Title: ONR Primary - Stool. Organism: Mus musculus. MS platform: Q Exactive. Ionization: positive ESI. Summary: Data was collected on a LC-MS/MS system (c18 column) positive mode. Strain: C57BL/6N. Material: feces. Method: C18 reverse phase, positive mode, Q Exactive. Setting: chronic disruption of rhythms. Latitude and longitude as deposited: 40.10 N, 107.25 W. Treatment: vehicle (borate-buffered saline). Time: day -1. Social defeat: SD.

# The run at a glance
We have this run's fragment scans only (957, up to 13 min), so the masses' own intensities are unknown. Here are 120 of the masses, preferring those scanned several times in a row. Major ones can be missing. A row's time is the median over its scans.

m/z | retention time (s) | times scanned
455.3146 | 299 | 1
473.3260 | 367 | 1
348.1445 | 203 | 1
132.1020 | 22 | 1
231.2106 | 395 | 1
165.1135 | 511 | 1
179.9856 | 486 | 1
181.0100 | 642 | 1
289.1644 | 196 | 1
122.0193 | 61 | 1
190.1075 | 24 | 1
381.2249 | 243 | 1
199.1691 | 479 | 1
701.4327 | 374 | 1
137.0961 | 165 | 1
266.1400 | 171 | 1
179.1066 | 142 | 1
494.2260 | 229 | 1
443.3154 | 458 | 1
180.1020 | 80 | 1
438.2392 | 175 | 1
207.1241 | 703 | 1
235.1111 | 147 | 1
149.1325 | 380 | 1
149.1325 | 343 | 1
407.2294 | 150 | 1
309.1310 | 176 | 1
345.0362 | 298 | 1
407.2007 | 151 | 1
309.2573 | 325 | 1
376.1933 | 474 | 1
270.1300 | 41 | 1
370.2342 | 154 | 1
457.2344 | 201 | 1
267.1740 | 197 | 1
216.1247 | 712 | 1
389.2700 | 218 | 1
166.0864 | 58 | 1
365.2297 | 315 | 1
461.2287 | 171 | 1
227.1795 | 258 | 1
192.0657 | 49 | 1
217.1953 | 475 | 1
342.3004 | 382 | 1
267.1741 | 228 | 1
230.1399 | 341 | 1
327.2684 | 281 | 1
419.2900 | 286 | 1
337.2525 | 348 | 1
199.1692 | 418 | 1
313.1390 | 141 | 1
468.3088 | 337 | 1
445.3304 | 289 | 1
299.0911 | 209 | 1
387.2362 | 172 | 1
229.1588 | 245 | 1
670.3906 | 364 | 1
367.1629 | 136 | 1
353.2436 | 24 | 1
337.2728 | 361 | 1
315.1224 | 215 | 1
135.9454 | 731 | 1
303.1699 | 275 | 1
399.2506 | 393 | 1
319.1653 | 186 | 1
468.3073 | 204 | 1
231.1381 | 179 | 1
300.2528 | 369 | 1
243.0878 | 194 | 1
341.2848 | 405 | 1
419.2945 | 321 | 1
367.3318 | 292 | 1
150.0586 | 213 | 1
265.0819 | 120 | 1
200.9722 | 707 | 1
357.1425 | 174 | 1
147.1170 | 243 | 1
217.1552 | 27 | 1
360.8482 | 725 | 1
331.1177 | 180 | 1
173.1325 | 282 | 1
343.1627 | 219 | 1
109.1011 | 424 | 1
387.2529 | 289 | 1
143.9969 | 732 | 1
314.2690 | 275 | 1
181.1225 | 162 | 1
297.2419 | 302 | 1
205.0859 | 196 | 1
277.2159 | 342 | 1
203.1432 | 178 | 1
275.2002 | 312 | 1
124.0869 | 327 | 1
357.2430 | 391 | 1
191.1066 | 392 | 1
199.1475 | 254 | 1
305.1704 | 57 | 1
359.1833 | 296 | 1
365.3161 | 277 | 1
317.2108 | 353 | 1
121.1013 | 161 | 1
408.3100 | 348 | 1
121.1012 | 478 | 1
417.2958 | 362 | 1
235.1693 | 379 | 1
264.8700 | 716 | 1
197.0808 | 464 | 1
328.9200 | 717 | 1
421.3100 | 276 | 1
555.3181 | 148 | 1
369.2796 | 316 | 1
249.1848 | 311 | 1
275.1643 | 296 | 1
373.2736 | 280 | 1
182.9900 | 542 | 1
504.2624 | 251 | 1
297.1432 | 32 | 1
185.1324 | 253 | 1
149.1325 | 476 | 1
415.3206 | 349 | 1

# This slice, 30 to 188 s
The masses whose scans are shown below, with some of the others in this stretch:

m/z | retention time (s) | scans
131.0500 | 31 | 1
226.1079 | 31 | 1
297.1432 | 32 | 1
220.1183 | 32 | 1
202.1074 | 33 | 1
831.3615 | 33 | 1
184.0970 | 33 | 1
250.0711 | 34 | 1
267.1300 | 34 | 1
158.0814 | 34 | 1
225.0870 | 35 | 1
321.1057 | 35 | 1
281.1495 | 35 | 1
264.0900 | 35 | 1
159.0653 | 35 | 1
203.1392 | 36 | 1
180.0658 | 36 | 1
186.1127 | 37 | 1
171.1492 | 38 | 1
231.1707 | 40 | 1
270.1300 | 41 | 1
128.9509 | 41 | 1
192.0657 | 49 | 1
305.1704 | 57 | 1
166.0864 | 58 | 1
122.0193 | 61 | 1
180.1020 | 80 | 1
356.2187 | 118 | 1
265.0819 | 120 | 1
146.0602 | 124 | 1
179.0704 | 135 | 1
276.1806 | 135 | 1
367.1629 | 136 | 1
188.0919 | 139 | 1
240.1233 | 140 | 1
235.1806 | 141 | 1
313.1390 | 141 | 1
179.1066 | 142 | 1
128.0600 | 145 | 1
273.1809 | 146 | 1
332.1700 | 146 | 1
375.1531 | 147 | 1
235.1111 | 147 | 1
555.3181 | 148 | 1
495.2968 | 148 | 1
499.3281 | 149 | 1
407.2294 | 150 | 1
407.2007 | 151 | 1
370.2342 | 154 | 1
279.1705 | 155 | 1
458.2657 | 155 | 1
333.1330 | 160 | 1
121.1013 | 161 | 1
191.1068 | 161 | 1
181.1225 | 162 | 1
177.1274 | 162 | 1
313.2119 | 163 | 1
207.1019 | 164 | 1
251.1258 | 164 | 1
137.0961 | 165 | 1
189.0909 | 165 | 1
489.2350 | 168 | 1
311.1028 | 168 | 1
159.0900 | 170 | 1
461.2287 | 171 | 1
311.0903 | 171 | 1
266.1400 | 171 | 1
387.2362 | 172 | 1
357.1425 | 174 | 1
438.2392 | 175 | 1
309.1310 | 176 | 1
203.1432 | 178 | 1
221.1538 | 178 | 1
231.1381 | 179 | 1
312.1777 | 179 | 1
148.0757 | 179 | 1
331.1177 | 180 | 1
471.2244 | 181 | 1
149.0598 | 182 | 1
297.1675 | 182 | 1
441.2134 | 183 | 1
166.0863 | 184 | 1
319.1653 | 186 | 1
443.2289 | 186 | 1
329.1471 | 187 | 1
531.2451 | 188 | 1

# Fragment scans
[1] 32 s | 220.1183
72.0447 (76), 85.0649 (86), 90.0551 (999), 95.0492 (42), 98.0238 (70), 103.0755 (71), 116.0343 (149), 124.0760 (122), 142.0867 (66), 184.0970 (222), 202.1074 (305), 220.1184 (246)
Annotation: Neutral formula C9H17NO5 ([M+H]+); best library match pantothenic acid, SMILES CC(C)(CO)C(O)C(=O)NCCC(=O)O. Class: Organic oxygen compounds > Organooxygen compounds.
Peak formulas, by exact mass:
220.1184 C9H18NO5+ precursor
202.1074 C9H16NO4+
184.0970 C9H14NO3+
142.0867 C7H12NO2+
124.0760 C7H10NO+
116.0343 C4H6NO3+
103.0755 C5H11O2+
98.0238 C4H4NO2+
95.0492 C6H7O+
90.0551 C3H8NO2+
85.0649 C5H9O+
72.0447 C3H6NO+

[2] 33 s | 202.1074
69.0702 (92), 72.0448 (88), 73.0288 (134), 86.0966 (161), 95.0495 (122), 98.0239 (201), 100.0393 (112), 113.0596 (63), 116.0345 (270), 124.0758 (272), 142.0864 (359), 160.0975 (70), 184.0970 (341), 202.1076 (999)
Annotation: Appears at about the same time as scan 1, and the two masses fit one molecule, C9H17NO5, as [M+H]+ there and [M+H-H2O]+ here. So this ion is probably C9H16NO4+.
Peak formulas, by exact mass:
202.1076 C9H16NO4+ precursor
184.0970 C9H14NO3+
160.0975 C7H14NO3+
142.0864 C7H12NO2+
124.0758 C7H10NO+
116.0345 C4H6NO3+
113.0596 C6H9O2+
100.0393 C4H6NO2+
98.0239 C4H4NO2+
95.0495 C6H7O+
86.0966 C5H12N+
73.0288 C3H5O2+
72.0448 C3H6NO+
69.0702 C5H9+

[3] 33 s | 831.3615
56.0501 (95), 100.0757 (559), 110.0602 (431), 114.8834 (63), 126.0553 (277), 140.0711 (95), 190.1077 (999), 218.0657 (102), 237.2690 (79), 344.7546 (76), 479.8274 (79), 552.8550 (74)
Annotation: Low-mass fragments fit 140.0711 C7H10NO2+, 126.0553 C6H8NO2+, 110.0602 C6H8NO+, 56.0501 C3H6N+. No confident formula. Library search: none.

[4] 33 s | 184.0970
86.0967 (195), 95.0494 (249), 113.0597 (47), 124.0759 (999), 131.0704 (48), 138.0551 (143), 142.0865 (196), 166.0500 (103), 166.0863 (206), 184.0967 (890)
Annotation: Comes out with scan 1, and together they fit one molecule, C9H17NO5, as [M+H]+ there and [M+H-2H2O]+ here. The ion is then C9H14NO3+.
Peak formulas, by exact mass:
184.0967 C9H14NO3+ precursor
166.0863 C9H12NO2+
142.0865 C7H12NO2+
138.0551 C7H8NO2+
131.0704 C6H11O3+
124.0759 C7H10NO+
113.0597 C6H9O2+
95.0494 C6H7O+
86.0967 C5H12N+

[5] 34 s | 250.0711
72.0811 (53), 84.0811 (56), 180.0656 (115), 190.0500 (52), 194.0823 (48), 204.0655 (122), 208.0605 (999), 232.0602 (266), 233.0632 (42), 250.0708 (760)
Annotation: Ion formula C12H12NO5+; adduct and structure open. (p = 1.00).
Peak formulas, by exact mass:
250.0708 C12H12NO5+ precursor
232.0602 C12H10NO4+
208.0605 C10H10NO4+
204.0655 C11H10NO3+
194.0823 C10H12NO3+
190.0500 C10H8NO3+
180.0656 C9H10NO3+

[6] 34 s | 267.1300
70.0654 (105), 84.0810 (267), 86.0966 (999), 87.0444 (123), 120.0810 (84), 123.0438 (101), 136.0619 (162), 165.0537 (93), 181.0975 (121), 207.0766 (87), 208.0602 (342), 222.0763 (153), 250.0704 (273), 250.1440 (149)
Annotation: Low-mass fragments fit 136.0619 C5H6N5+, 87.0444 C4H7O2+, 86.0966 C5H12N+, 84.0810 C5H10N+, 70.0654 C4H8N+. Possible markers: 136.0619 (protonated adenine), 86.0966 (leucine or isoleucine immonium), 84.0810 (lysine or pipecolate immonium). No confident formula. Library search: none.

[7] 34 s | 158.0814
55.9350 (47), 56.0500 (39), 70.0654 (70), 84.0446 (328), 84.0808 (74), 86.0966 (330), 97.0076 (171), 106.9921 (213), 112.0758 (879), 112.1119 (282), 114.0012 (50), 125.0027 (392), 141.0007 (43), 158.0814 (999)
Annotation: Ion formula C7H12NO3+; adduct and structure open. (p = 1.00). Likely class: Carboxylic acids and derivatives.
Candidates, with the chance of each:
2-(ethylamino)pentanedioic acid, CCNC(CCC(=O)O)C(=O)O as [M+H-H2O]+, p=10%
1-ethyl-5-oxopyrrolidine-2-carboxylic acid, CCN1C(=O)CCC1C(=O)O as [M+H]+, p=6%
other, p=84%
Peak formulas, by exact mass:
158.0814 C7H12NO3+ precursor
112.0758 C6H10NO+
86.0966 C5H12N+
84.0808 C5H10N+
84.0446 C4H6NO+
70.0654 C4H8N+
56.0500 C3H6N+

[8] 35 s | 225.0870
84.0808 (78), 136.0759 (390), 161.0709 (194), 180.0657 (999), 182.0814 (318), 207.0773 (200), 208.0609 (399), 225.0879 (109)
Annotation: Likely formula C10H12N2O4 ([M+H]+, ion C10H13N2O4+). (p = 0.84).
Peak formulas, by exact mass:
225.0879 C10H13N2O4+ precursor
208.0609 C10H10NO4+
207.0773 C10H11N2O3+
182.0814 C9H12NO3+
180.0657 C9H10NO3+
161.0709 C9H9N2O+
136.0759 C8H10NO+
84.0808 C5H10N+

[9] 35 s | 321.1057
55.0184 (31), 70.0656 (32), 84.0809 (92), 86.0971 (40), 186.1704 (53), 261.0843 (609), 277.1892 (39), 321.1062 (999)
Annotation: Best ion formula, uncertain: C13H18N2NaO6+. A better scan would help confirm this. (p = 0.82).
Peak formulas, by exact mass:
321.1062 C13H18N2NaO6+ precursor
261.0843 C11H14N2NaO4+
86.0971 C5H12N+
84.0809 C5H10N+
70.0656 C4H8N+
55.0184 C3H3O+

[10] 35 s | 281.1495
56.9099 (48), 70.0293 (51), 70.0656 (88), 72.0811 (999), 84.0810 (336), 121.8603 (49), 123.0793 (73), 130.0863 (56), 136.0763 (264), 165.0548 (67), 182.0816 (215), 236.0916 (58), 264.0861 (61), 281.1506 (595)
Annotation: [M+H]+ of C14H20N2O4; probably Val-Tyr, CC(C)C(N)C(=O)NC(Cc1ccc(O)cc1)C(=O)O or a near isomer. (p = 0.71).
Candidates for C14H20N2O4 [M+H]+, with the chance of each:
Val-Tyr, CC(C)C(N)C(=O)NC(Cc1ccc(O)cc1)C(=O)O, p=13%
other, p=87%
Peak formulas, by exact mass:
281.1506 C14H21N2O4+ precursor
236.0916 C12H14NO4+
182.0816 C9H12NO3+
165.0548 C9H9O3+
136.0763 C8H10NO+
130.0863 C6H12NO2+
84.0810 C5H10N+
72.0811 C4H10N+
70.0656 C4H8N+
70.0293 C3H4NO+

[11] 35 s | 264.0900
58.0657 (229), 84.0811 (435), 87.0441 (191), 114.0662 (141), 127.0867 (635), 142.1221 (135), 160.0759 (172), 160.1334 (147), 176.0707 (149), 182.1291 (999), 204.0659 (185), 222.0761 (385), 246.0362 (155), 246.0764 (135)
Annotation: Low-mass fragments fit 160.1334 C8H18NO2+, 87.0441 C4H7O2+, 84.0811 C5H10N+, 58.0657 C3H8N+. Possible markers: 84.0811 (lysine or pipecolate immonium). No confident formula. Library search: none.

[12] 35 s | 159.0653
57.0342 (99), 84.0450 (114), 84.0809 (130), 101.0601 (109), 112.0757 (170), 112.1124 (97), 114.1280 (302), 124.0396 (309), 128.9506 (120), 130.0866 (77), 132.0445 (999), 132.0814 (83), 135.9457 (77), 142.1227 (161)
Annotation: Low-mass fragments fit 101.0601 C5H9O2+, 84.0450 C4H6NO+, 57.0342 C3H5O+. No confident formula. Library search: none.

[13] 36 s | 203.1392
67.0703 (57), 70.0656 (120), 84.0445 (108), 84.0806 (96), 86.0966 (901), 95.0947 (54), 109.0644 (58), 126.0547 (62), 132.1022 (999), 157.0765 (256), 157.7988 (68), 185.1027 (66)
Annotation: Ion formula C9H19N2O3+; adduct and structure open. (p = 1.00). Likely class: Carboxylic acids and derivatives.
Candidates for C9H18N2O3 [M+H]+, with the chance of each:
Ala-Ile, CCC(C)C(NC(=O)C(C)N)C(=O)O, p=12%
Ala-Leu, CC(C)CC(NC(=O)C(C)N)C(=O)O, p=6%
other, p=82%
Peak formulas, by exact mass:
132.1022 C6H14NO2+
126.0547 C6H8NO2+
109.0644 C7H9O+
86.0966 C5H12N+
84.0806 C5H10N+
84.0445 C4H6NO+
70.0656 C4H8N+

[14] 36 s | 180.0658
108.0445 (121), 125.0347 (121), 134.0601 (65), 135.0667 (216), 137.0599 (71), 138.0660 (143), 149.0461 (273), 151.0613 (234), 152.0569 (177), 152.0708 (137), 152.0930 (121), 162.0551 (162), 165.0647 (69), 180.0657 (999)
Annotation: Ion formula C9H10NO3+; adduct and structure open. A better scan would help confirm this.

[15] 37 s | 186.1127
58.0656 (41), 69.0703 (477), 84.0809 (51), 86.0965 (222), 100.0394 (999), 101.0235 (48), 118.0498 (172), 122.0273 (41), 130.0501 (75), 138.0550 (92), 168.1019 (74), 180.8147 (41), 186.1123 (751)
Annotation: Ion formula C9H16NO3+; adduct and structure open. (p = 1.00).
Peak formulas, by exact mass:
186.1123 C9H16NO3+ precursor
168.1019 C9H14NO2+
138.0550 C7H8NO2+
130.0501 C5H8NO3+
118.0498 C4H8NO3+
101.0235 C4H5O3+
100.0394 C4H6NO2+
86.0965 C5H12N+
84.0809 C5H10N+
69.0703 C5H9+
58.0656 C3H8N+

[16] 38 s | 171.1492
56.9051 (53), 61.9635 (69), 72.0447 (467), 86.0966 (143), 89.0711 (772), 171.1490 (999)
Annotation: Likely formula C9H18N2O ([M+H]+, ion C9H19N2O+). (p = 0.93).
Candidates for C9H18N2O [M+H]+, with the chance of each:
3-Cyclohexyl-1,1-dimethylurea, CN(C)C(=O)NC1CCCCC1, p=25%
other, p=75%
Peak formulas, by exact mass:
171.1490 C9H19N2O+ precursor
89.0711 C3H9N2O+
86.0966 C5H12N+
72.0447 C3H6NO+

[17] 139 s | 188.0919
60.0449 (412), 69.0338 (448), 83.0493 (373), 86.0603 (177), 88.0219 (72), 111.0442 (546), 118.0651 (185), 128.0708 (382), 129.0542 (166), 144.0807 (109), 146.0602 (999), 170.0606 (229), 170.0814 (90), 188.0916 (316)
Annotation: Ion formula C8H14NO4+; adduct and structure open. (p = 1.00).
Peak formulas, by exact mass:
188.0916 C8H14NO4+ precursor
170.0814 C8H12NO3+
129.0542 C6H9O3+
128.0708 C6H10NO2+
111.0442 C6H7O2+
86.0603 C4H8NO+
83.0493 C5H7O+
69.0338 C4H5O+
60.0449 C2H6NO+

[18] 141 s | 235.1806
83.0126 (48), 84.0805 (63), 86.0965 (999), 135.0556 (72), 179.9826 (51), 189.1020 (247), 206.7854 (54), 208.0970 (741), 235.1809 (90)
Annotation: Likely formula C14H22N2O ([M+H]+, ion C14H23N2O+). (p = 0.82).
Peak formulas, by exact mass:
235.1809 C14H23N2O+ precursor
135.0556 C7H7N2O+
86.0965 C5H12N+
84.0805 C5H10N+

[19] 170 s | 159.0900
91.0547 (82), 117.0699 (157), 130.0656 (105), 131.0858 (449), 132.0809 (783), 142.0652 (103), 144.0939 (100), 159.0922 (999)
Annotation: Low-mass fragments fit 142.0652 C10H8N+, 132.0809 C9H10N+, 131.0858 C10H11+, 117.0699 C9H9+, 91.0547 C7H7+. No confident formula. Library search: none.

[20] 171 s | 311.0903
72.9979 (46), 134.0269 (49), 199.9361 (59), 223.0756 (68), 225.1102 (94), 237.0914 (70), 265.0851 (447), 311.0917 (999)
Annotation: Ion formula C18H15O5+; adduct and structure open. (p = 0.98).
Peak formulas, by exact mass:
311.0917 C18H15O5+ precursor
265.0851 C17H13O3+
237.0914 C16H13O2+
223.0756 C15H11O2+

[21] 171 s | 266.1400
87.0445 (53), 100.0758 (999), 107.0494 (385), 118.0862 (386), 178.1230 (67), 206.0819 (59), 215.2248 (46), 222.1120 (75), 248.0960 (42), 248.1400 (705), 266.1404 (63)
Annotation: Ion formula C14H20NO4+; adduct and structure open. (p = 1.00).
Peak formulas, by exact mass:
266.1404 C14H20NO4+ precursor
222.1120 C12H16NO3+
206.0819 C11H12NO3+
178.1230 C11H16NO+
118.0862 C5H12NO2+
107.0494 C7H7O+
100.0758 C5H10NO+
87.0445 C4H7O2+

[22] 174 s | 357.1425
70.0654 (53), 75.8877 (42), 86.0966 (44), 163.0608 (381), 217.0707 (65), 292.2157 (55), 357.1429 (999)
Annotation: Ion formula C17H22N2NaO5+; adduct and structure open. This ion alone may not settle the call. (p = 0.90).
Peak formulas, by exact mass:
357.1429 C17H22N2NaO5+ precursor
217.0707 C10H12NNaO3+•
163.0608 C6H11O5+
86.0966 C5H12N+
70.0654 C4H8N+

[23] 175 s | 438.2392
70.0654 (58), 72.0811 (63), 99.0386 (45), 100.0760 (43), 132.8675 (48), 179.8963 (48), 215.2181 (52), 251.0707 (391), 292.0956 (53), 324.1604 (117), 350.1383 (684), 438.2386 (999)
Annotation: Likely formula C25H31N3O4 ([M+H]+, ion C25H32N3O4+). (p = 0.90).
Peak formulas, by exact mass:
438.2386 C25H32N3O4+ precursor
350.1383 C21H20NO4+
324.1604 C20H22NO3+
251.0707 C16H11O3+
100.0760 C5H10NO+
72.0811 C4H10N+
70.0654 C4H8N+

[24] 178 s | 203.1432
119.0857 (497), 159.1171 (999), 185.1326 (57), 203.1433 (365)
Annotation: Ion formula C14H19O+; adduct and structure open. Possibly formed in the source. (p = 0.99).
Peak formulas, by exact mass:
203.1433 C14H19O+ precursor
185.1326 C14H17+
159.1171 C12H15+
119.0857 C9H11+

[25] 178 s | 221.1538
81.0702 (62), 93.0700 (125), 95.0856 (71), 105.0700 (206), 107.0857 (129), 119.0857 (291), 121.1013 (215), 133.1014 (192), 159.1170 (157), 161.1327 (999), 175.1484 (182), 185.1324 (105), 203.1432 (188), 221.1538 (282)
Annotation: Likely formula C14H20O2 ([M+H]+, ion C14H21O2+). (p = 0.85).
Peak formulas, by exact mass:
221.1538 C14H21O2+ precursor
203.1432 C14H19O+
185.1324 C14H17+
175.1484 C13H19+
161.1327 C12H17+
159.1170 C12H15+
133.1014 C10H13+
121.1013 C9H13+
119.0857 C9H11+
107.0857 C8H11+
105.0700 C8H9+
95.0856 C7H11+
93.0700 C7H9+
81.0702 C6H9+

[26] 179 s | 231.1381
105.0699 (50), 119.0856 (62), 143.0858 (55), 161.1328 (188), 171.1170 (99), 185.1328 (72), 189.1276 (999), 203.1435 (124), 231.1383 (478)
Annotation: Ion formula C15H19O2+; adduct and structure open. (p = 1.00).
Peak formulas, by exact mass:
231.1383 C15H19O2+ precursor
203.1435 C14H19O+
189.1276 C13H17O+
185.1328 C14H17+
171.1170 C13H15+
161.1328 C12H17+
143.0858 C11H11+
119.0856 C9H11+
105.0699 C8H9+

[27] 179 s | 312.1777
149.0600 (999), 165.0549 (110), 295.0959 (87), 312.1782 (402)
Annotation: Ranked ion formulas (unconfirmed): C14H27NNaO5+, score 0.17. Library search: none.

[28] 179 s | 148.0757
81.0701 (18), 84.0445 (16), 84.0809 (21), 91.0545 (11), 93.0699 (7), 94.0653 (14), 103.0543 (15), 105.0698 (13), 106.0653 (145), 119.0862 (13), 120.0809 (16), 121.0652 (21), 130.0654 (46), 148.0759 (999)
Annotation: Ion formula C9H10NO+; adduct and structure open. (p = 1.00).
Peak formulas, by exact mass:
148.0759 C9H10NO+ precursor
130.0654 C9H8N+
121.0652 C8H9O+
120.0809 C8H10N+
106.0653 C7H8N+
105.0698 C8H9+
103.0543 C8H7+
94.0653 C6H8N+
93.0699 C7H9+
91.0545 C7H7+
84.0445 C4H6NO+
81.0701 C6H9+

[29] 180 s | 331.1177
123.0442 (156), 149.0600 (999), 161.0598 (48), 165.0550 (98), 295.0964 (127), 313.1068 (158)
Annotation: Likely formula C18H18O6 ([M+H]+, ion C18H19O6+). (p = 0.99). Likely class: Furanoid lignans.
Candidates for C18H18O6 [M+H]+, with the chance of each:
3,4-bis[(3,4-dihydroxyphenyl)methyl]oxolan-2-one, O=C1OCC(Cc2ccc(O)c(O)c2)C1Cc1ccc(O)c(O)c1, p=13%
O=C1OCC(Cc2cc(O)cc(O)c2)C1Cc1cc(O)cc(O)c1 (in silico), p=6%
other, p=81%
Peak formulas, by exact mass:
313.1068 C18H17O5+
295.0964 C18H15O4+
165.0550 C9H9O3+
161.0598 C10H9O2+
149.0600 C9H9O2+
123.0442 C7H7O2+

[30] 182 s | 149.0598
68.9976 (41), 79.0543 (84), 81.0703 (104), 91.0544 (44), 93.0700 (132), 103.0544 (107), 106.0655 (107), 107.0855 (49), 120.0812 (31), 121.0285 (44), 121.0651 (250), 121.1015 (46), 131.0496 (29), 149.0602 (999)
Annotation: Precursor ion composition C9H9O2+; no structure assigned.
Peak formulas, by exact mass:
149.0602 C9H9O2+ precursor
131.0496 C9H7O+
121.0651 C8H9O+
121.0285 C7H5O2+
103.0544 C8H7+
93.0700 C7H9+
91.0544 C7H7+
79.0543 C6H7+
68.9976 C3HO2+

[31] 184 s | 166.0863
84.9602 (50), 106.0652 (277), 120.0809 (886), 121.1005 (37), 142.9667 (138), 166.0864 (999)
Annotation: Likely formula C9H11NO2 ([M+H]+, ion C9H12NO2+). (p = 0.96).
Candidates for C9H11NO2 [M+H]+, with the chance of each:
3-(3-aminophenyl)propanoic acid, Nc1cccc(CCC(=O)O)c1, p=34%
3-(4-Aminophenyl)propionic acid, Nc1ccc(CCC(=O)O)cc1, p=4%
other, p=62%
Peak formulas, by exact mass:
166.0864 C9H12NO2+ precursor
120.0809 C8H10N+
106.0652 C7H8N+

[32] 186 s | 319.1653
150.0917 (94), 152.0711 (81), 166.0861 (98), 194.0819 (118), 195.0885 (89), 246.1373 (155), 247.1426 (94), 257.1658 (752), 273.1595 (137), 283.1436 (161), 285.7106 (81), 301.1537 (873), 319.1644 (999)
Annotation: Best ion formula, uncertain: C17H23N2O4+. (p = 0.53).
Candidates for C17H22N2O4 [M+H]+, with the chance of each:
CCc1c(Cc2[nH]c(C(=O)O)c(C)c2CC)[nH]c(C(=O)O)c1C, p=15%
Cc1[nH]c(C(=O)O)c(C)c1CCCc1c(C)[nH]c(C(=O)O)c1C, p=4%
other, p=81%
Peak formulas, by exact mass:
319.1644 C17H23N2O4+ precursor
301.1537 C17H21N2O3+
283.1436 C17H19N2O2+
273.1595 C16H21N2O2+
257.1658 C16H21N2O+
246.1373 C14H18N2O2+•
195.0885 C10H13NO3+•
194.0819 C10H12NO3+
166.0861 C9H12NO2+
152.0711 C8H10NO2+
150.0917 C9H12NO+

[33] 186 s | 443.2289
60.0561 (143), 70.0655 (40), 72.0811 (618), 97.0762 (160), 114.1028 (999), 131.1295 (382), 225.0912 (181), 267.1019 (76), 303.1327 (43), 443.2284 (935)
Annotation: Likely formula C23H30N4O5 ([M+H]+, ion C23H31N4O5+). (p = 0.97).
Peak formulas, by exact mass:
443.2284 C23H31N4O5+ precursor
303.1327 C16H19N2O4+
267.1019 C17H15O3+
225.0912 C15H13O2+
131.1295 C5H15N4+
114.1028 C5H12N3+
97.0762 C5H9N2+
72.0811 C4H10N+
70.0655 C4H8N+

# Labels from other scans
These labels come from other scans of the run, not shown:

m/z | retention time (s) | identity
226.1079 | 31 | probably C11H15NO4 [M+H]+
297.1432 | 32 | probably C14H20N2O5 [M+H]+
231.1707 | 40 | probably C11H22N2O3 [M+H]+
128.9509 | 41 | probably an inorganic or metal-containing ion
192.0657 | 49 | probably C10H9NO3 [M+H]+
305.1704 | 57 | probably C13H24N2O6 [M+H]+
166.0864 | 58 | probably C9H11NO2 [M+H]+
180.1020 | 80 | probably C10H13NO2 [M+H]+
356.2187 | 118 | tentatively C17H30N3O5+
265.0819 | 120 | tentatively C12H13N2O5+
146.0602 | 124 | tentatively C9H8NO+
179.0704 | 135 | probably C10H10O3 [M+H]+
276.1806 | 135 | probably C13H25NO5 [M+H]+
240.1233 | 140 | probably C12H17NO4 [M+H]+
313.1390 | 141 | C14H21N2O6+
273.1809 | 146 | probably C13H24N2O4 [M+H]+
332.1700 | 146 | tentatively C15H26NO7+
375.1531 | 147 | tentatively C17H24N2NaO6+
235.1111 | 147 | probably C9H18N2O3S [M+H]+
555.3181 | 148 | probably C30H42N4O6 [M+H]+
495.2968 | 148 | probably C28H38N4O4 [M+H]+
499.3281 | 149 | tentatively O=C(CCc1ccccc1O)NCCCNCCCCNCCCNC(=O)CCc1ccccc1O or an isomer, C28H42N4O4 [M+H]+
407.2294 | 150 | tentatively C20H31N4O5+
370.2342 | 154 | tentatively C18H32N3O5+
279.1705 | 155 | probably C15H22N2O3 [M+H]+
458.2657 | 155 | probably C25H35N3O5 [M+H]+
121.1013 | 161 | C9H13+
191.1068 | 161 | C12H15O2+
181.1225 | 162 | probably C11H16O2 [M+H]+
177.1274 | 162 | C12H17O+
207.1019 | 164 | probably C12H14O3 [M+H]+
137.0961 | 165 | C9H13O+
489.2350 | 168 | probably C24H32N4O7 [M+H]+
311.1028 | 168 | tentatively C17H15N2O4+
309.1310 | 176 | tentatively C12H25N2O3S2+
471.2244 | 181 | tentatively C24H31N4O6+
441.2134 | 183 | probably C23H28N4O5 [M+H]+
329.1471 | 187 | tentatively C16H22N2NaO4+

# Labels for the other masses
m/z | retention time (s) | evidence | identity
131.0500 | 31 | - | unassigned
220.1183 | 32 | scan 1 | putatively pantothenic acid, C9H17NO5 [M+H]+
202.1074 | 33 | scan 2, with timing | probably [M+H-H2O]+ of the molecule that gives 220.1183 (putatively pantothenic acid)
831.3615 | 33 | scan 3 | unassigned
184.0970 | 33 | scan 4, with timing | probably [M+H-2H2O]+ of the molecule that gives 220.1183 (putatively pantothenic acid)
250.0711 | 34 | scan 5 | C12H12NO5+
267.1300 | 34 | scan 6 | unassigned
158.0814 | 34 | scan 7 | C7H12NO3+
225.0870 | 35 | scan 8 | probably C10H12N2O4 [M+H]+
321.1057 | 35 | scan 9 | tentatively C13H18N2NaO6+
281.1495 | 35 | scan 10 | likely Val-Tyr or an isomer, C14H20N2O4 [M+H]+
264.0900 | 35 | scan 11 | unassigned
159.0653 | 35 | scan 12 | unassigned
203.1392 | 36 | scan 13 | C9H19N2O3+
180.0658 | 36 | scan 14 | probably C9H10NO3+
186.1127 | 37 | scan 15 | C9H16NO3+
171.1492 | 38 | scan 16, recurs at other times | probably C9H18N2O [M+H]+ (perhaps background, or a peak's tail)
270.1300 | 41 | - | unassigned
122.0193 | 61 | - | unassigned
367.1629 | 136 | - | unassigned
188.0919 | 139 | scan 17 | C8H14NO4+
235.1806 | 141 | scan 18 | probably C14H22N2O [M+H]+
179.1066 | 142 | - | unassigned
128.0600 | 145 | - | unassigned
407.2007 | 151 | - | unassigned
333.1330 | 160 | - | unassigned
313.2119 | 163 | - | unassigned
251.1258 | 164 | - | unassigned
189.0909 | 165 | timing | probably [M+H-H2O]+ of the molecule that gives 207.1019 (C12H14O3)
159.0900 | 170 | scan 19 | unassigned
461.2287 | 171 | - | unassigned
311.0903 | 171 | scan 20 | C18H15O5+
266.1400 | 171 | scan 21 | C14H20NO4+
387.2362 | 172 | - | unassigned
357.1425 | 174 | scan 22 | probably C17H22N2NaO5+
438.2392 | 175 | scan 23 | probably C25H31N3O4 [M+H]+
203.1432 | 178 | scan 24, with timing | probably [M+H-H2O]+ of the molecule that gives 221.1538 (C14H20O2)
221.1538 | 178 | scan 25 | probably C14H20O2 [M+H]+
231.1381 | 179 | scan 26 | C15H19O2+
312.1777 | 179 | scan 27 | unassigned
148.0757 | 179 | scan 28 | C9H10NO+
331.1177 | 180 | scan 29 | probably C18H18O6 [M+H]+
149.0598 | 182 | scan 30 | C9H9O2+
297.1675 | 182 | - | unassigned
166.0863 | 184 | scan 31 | probably C9H11NO2 [M+H]+
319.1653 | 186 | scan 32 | tentatively C17H23N2O4+
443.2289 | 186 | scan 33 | probably C23H30N4O5 [M+H]+
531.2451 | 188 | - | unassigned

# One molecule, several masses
- At 32 s, 3 masses probably come from one molecule, putatively pantothenic acid (C9H17NO5): 220.1183 [M+H]+, 202.1074 [M+H-H2O]+ and 184.0970 [M+H-2H2O]+.
- At 164 s, 2 masses probably come from one molecule, C12H14O3: 207.1019 [M+H]+ and 189.0909 [M+H-H2O]+.
- At 178 s, 2 masses probably come from one molecule, C14H20O2: 221.1538 [M+H]+ and 203.1432 [M+H-H2O]+.